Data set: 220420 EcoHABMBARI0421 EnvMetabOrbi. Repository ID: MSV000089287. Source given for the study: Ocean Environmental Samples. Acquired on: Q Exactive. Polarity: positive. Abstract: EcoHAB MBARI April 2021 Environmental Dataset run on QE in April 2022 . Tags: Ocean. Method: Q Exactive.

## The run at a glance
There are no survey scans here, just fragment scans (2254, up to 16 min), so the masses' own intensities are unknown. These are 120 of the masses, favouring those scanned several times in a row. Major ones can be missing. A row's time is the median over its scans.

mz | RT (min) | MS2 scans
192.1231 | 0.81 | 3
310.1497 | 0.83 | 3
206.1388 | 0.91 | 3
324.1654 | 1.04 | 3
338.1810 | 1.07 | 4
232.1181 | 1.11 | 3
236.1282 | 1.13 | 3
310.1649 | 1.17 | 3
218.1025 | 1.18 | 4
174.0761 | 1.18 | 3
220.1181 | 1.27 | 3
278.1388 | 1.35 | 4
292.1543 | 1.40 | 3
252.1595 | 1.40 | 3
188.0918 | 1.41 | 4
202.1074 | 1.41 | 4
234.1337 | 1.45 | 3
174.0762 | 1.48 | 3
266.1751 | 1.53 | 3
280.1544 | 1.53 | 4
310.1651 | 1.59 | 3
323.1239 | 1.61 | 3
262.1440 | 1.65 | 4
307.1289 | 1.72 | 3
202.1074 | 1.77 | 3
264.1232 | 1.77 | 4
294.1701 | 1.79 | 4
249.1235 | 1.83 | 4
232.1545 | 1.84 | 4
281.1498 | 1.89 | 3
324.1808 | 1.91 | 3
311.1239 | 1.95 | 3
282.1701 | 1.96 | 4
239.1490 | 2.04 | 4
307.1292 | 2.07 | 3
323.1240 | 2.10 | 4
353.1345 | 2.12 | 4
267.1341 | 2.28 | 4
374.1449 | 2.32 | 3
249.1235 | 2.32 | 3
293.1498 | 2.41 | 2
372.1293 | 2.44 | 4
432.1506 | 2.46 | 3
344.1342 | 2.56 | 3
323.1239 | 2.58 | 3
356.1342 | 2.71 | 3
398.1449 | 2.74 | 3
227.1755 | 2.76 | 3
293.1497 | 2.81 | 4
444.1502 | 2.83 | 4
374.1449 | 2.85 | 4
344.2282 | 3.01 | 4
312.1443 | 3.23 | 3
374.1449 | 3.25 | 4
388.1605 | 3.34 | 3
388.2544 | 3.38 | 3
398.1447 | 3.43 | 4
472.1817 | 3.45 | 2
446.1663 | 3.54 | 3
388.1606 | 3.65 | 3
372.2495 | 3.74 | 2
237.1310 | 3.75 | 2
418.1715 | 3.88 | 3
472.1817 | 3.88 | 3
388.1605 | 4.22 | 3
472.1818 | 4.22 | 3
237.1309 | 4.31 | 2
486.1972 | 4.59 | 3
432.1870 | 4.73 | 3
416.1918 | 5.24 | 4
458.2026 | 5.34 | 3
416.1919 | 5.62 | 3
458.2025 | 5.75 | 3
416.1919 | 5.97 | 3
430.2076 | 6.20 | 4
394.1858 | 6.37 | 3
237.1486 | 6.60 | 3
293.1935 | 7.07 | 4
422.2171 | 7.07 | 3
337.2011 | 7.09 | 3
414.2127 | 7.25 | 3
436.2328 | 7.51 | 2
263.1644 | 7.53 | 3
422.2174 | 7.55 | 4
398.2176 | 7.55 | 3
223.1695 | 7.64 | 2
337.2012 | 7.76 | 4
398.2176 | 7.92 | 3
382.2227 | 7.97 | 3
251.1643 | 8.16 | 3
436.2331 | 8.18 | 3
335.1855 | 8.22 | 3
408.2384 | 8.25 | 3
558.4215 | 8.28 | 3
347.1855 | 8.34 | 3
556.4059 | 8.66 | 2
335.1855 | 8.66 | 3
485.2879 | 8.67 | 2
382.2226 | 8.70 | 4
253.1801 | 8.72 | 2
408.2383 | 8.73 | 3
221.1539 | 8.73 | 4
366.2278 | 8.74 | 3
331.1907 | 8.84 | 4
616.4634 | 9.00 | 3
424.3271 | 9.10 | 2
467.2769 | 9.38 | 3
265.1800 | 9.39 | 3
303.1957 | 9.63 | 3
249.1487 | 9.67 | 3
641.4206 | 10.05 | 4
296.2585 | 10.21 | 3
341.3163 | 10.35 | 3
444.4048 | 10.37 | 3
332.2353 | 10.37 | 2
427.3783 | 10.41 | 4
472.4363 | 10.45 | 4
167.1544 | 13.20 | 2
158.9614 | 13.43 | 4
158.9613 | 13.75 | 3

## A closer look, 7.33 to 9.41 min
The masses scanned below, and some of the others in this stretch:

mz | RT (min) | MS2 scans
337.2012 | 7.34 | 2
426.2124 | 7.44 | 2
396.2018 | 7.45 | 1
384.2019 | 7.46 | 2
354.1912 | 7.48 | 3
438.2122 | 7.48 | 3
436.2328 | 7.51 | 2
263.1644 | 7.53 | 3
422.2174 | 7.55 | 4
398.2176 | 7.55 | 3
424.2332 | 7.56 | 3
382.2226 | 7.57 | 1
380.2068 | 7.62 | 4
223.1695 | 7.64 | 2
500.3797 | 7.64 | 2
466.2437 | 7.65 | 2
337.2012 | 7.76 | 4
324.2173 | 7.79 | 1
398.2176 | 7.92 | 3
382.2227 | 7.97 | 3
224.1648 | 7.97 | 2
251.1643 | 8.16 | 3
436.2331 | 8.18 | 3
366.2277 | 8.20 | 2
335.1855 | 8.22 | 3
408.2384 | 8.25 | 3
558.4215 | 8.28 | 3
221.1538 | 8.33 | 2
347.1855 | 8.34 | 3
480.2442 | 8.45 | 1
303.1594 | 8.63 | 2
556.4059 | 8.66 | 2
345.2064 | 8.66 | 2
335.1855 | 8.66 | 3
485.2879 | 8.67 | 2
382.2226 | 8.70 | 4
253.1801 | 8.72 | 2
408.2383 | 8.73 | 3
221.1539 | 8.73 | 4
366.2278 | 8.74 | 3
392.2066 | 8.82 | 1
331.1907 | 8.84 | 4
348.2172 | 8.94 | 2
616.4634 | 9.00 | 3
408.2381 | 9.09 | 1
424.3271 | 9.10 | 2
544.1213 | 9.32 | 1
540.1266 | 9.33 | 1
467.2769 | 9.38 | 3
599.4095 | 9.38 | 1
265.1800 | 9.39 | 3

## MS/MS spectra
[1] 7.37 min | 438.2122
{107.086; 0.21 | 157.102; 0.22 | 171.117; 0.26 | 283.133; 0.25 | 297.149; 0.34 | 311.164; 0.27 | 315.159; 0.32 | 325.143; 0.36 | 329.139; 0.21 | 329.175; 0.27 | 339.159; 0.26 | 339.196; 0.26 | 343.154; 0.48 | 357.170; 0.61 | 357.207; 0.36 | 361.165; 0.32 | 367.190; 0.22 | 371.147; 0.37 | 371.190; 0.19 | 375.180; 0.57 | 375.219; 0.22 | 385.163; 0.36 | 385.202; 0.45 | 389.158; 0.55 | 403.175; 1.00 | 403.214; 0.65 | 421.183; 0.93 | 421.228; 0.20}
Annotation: Ion C22H32NO8+, likely [M+NH4]+ of C22H28O8; structure open.

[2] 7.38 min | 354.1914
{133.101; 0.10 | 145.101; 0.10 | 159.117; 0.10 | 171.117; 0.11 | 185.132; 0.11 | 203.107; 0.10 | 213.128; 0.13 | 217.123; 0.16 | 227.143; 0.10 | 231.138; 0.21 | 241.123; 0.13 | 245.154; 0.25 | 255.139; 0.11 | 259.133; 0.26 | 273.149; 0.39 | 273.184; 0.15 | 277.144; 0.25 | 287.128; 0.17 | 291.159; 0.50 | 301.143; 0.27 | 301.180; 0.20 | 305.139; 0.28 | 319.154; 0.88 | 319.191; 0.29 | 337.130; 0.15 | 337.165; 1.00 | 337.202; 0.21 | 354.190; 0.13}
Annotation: Ion C18H28NO6+, likely [M+NH4]+ of C18H24O6; structure open.

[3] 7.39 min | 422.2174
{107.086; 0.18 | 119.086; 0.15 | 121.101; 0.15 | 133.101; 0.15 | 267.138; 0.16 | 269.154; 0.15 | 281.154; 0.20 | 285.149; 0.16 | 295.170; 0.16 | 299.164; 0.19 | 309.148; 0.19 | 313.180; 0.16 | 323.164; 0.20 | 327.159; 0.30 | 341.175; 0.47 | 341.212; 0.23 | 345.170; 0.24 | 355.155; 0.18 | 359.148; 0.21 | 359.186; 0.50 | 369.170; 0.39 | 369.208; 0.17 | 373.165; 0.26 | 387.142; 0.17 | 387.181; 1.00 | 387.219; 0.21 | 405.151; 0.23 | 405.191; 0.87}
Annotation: Ion C22H32NO7+, likely [M+NH4]+ of C22H28O7; structure open.

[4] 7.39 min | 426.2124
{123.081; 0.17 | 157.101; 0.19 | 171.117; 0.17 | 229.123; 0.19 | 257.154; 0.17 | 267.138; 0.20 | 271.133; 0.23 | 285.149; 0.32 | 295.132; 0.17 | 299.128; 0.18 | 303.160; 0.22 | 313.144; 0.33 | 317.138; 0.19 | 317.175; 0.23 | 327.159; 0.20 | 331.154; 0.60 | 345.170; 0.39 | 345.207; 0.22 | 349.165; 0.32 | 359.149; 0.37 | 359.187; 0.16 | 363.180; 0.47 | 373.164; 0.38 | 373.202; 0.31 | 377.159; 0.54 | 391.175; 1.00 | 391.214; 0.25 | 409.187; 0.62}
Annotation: Ion C21H32NO8+, likely [M+NH4]+ of C21H28O8; structure open.

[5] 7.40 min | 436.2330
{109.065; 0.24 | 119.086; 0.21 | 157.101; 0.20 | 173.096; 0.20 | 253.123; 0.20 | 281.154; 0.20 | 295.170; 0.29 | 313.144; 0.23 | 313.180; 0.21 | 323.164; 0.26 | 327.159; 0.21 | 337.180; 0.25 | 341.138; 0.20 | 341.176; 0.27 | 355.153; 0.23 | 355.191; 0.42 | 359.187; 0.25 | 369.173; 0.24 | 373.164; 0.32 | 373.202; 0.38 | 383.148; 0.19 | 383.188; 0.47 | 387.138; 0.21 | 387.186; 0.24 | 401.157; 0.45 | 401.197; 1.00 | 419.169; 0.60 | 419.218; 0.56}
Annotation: Ion C23H34NO7+, likely [M+NH4]+ of C23H30O7; structure open.

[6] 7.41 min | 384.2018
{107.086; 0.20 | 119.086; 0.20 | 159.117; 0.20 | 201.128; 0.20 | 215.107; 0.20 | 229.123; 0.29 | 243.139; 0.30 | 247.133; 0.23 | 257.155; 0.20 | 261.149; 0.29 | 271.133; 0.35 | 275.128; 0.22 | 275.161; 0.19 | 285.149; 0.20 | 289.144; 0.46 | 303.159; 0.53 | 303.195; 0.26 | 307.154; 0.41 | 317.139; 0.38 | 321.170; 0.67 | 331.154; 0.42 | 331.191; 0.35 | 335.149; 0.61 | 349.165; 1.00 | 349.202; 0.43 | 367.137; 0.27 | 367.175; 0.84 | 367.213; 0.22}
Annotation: Ion C19H30NO7+, likely [M+NH4]+ of C19H26O7; structure open.

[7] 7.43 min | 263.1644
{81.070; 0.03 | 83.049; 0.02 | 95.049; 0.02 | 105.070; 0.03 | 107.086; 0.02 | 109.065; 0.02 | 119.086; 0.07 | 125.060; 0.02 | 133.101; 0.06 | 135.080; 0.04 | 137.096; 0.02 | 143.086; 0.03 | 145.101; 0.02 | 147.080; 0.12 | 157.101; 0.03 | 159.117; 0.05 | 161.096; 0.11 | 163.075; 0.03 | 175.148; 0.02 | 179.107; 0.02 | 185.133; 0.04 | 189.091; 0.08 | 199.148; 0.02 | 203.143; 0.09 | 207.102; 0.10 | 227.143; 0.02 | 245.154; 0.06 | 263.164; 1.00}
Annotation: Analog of Terrecyclic Acid (C=C1C(=O)CC2C3CCC(C(=O)O)C12CC3(C)C); mass difference +14.0157, +CH2. So [M+H]+ of C16H22O3. The scaffold is a hypothesis.

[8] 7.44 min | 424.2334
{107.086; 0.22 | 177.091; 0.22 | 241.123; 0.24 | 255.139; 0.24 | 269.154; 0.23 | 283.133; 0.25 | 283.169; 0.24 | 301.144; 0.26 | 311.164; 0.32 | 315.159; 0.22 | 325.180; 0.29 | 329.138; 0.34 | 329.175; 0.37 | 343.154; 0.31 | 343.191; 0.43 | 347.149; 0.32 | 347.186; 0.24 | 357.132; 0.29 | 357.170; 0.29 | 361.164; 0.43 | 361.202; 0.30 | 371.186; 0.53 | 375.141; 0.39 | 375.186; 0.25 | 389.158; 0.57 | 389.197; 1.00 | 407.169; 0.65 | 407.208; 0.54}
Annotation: Ion C22H34NO7+, likely [M+NH4]+ of C22H30O7; structure open.

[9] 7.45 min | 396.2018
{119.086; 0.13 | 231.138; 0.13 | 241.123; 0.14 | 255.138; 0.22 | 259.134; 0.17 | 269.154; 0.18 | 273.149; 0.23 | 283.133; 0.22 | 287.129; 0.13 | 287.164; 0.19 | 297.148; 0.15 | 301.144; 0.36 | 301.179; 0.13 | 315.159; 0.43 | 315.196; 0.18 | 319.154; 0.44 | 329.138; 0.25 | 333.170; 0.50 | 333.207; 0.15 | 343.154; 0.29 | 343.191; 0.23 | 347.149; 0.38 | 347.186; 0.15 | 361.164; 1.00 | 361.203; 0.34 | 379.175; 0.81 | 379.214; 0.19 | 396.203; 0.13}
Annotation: Ion C20H30NO7+, likely [M+NH4]+ of C20H26O7; structure open.

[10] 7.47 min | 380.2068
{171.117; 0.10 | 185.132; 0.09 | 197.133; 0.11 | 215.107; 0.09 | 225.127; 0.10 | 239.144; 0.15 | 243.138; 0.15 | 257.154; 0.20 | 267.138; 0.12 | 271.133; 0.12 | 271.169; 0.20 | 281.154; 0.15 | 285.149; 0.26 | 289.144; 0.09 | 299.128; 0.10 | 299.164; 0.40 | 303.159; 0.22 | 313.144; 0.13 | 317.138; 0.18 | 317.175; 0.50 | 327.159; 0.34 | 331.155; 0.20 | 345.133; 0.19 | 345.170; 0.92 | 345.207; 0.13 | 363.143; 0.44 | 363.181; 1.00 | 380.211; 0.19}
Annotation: Ion C20H30NO6+, likely [M+NH4]+ of C20H26O6; structure open.

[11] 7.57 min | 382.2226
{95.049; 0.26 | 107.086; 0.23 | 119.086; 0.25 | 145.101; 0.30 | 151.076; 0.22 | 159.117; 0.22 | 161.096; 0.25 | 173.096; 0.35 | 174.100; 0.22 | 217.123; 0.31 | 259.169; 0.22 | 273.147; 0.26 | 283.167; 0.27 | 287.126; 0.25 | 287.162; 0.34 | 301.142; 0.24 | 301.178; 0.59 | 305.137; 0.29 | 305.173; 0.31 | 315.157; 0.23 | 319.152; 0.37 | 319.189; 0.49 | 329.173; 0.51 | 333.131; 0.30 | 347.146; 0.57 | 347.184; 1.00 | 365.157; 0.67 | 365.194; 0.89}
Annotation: Composition C20H32NO6+; not identified further. This scan alone may not settle the call.

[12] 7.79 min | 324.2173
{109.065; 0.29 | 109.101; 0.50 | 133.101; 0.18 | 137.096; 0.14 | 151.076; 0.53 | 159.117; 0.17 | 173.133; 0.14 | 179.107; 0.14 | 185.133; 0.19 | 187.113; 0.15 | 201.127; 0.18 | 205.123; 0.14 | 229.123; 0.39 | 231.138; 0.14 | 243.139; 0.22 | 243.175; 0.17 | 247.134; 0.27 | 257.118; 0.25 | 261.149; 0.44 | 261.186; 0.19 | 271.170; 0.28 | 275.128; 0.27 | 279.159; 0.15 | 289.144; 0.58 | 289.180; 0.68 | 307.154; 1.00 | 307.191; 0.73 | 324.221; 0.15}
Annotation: Ion C18H30NO4+, likely [M+NH4]+ of C18H26O4; structure open.

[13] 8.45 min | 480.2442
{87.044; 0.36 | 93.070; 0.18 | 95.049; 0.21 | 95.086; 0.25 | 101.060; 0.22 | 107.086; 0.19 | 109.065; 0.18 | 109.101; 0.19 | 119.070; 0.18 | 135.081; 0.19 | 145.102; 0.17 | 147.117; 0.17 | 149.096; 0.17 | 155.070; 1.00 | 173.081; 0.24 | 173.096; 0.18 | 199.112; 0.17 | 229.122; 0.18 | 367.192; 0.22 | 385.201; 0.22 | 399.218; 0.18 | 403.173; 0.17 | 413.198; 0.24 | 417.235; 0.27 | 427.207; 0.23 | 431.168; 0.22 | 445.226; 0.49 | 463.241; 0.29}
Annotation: Small ions: 173.081 C8H13O4+, 155.070 C8H11O3+, 101.060 C5H9O2+, 95.086 C7H11+, 87.044 C4H7O2+.

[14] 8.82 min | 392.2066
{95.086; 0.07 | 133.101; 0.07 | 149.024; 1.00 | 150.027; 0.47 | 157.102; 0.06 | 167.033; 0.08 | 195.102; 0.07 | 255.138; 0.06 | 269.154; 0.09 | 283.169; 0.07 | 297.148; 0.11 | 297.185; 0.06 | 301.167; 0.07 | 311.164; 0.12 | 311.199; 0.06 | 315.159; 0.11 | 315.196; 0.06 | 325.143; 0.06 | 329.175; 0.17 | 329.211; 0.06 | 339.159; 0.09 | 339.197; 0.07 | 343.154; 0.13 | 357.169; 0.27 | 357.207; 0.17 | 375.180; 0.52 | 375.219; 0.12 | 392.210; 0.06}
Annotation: Ion C21H30NO6+, likely [M+NH4]+ of C21H26O6; structure open.

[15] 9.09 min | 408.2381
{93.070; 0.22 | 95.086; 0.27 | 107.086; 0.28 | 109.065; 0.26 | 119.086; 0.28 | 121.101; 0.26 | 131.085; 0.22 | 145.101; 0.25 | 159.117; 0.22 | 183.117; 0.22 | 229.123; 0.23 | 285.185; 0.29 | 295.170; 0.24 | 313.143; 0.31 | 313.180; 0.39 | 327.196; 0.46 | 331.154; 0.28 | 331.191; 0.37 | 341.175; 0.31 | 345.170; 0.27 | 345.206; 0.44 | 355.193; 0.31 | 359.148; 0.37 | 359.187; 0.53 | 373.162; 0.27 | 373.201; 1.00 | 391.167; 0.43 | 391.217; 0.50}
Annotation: Tentatively COc1c(C(C)C)c(O)c(O)c2c1C(OC)C1OC(=O)C23CCCC(C)(C)C13 or a related isomer (C22H30O6, [M+NH4]+).

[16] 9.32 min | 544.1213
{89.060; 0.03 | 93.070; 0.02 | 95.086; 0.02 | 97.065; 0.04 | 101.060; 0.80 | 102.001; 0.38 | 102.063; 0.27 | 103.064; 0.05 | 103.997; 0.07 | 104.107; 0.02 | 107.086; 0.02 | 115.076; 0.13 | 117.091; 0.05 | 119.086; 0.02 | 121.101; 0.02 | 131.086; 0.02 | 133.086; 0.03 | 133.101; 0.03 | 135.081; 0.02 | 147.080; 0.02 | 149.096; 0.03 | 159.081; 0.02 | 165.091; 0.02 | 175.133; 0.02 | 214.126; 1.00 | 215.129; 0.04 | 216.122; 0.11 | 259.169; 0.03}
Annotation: Small ions: 115.076 C6H11O2+, 101.060 C5H9O2+.

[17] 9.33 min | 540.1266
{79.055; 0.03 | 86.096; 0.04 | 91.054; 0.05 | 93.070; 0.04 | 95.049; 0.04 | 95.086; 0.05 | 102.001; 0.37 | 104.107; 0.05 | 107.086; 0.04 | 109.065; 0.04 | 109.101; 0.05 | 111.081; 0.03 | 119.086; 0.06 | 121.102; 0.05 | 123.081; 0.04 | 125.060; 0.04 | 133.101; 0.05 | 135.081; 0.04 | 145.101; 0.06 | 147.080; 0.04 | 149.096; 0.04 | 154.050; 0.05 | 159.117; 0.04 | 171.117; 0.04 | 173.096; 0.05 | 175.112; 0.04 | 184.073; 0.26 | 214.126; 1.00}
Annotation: Small ions: 145.101 C11H13+, 133.101 C10H13+, 121.102 C9H13+, 119.086 C9H11+, 104.107 C5H14NO+.

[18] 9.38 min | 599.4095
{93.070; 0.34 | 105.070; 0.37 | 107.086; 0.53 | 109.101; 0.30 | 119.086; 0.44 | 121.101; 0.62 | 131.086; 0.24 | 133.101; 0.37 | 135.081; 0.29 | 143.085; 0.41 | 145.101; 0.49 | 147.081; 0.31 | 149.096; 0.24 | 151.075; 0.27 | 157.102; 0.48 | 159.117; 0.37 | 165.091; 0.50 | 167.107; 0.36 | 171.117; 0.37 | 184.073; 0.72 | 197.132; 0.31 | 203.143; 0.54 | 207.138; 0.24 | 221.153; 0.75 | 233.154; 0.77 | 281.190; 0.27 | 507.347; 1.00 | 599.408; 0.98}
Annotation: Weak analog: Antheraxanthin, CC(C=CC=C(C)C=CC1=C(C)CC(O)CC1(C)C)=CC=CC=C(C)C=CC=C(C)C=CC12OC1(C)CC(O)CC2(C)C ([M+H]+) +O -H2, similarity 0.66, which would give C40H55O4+. Formula candidates: C40H55O4+ 0.86; C32H59N2O6S+ 0.10. The first would be C40H54O4 as [M+H]+. Small ions: 165.091 C10H13O2+, 157.102 C12H13+, 145.101 C11H13+, 121.101 C9H13+, 107.086 C8H11+.

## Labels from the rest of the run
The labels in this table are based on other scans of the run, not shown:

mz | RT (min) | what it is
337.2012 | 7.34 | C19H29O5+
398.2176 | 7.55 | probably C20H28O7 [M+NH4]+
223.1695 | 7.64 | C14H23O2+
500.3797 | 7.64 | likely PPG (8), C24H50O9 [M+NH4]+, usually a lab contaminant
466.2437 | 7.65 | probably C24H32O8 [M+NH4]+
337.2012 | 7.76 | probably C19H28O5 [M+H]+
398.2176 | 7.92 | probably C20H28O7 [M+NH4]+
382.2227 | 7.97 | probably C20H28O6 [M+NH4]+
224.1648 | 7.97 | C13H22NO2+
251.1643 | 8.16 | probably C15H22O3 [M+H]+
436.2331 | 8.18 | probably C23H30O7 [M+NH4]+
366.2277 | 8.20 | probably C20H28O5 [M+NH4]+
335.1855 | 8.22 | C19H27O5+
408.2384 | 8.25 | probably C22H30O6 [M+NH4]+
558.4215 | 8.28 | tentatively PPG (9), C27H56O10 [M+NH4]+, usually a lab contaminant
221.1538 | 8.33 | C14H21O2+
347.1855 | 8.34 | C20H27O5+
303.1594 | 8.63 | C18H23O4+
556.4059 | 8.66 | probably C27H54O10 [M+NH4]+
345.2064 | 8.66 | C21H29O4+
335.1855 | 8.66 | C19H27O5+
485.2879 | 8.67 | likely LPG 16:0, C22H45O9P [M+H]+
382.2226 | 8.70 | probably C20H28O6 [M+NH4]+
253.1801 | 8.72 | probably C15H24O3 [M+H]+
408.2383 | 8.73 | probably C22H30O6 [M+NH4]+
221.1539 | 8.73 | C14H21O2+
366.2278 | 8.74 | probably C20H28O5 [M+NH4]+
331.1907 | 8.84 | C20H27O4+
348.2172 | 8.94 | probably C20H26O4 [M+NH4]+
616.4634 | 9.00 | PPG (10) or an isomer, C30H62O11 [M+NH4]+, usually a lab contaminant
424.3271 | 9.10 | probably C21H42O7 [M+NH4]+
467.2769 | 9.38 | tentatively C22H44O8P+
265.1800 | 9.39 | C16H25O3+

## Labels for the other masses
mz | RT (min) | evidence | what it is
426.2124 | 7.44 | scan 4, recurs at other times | probably C21H28O8 [M+NH4]+ (perhaps background, or a peak's tail)
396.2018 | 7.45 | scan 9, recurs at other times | probably C20H26O7 [M+NH4]+ (perhaps background, or a peak's tail)
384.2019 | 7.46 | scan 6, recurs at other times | probably C19H26O7 [M+NH4]+ (perhaps background, or a peak's tail)
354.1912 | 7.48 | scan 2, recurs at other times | probably C18H24O6 [M+NH4]+ (perhaps background, or a peak's tail)
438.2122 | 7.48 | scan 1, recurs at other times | probably C22H28O8 [M+NH4]+ (perhaps background, or a peak's tail)
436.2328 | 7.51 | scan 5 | probably C23H30O7 [M+NH4]+
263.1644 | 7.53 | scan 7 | probably C16H22O3 [M+H]+
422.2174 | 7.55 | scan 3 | probably C22H28O7 [M+NH4]+
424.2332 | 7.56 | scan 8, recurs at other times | probably C22H30O7 [M+NH4]+ (perhaps background, or a peak's tail)
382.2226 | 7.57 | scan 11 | probably C20H32NO6+
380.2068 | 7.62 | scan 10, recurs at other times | probably C20H26O6 [M+NH4]+ (perhaps background, or a peak's tail)
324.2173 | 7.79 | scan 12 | probably C18H26O4 [M+NH4]+
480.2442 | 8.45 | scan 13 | unknown
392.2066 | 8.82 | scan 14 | probably C21H26O6 [M+NH4]+
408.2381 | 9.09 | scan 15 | tentatively COc1c(C(C)C)c(O)c(O)c2c1C(OC)C1OC(=O)C23CCCC(C)(C)C13 or an isomer, C22H30O6 [M+NH4]+
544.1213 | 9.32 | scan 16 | unknown
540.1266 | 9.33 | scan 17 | unknown
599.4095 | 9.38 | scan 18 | unknown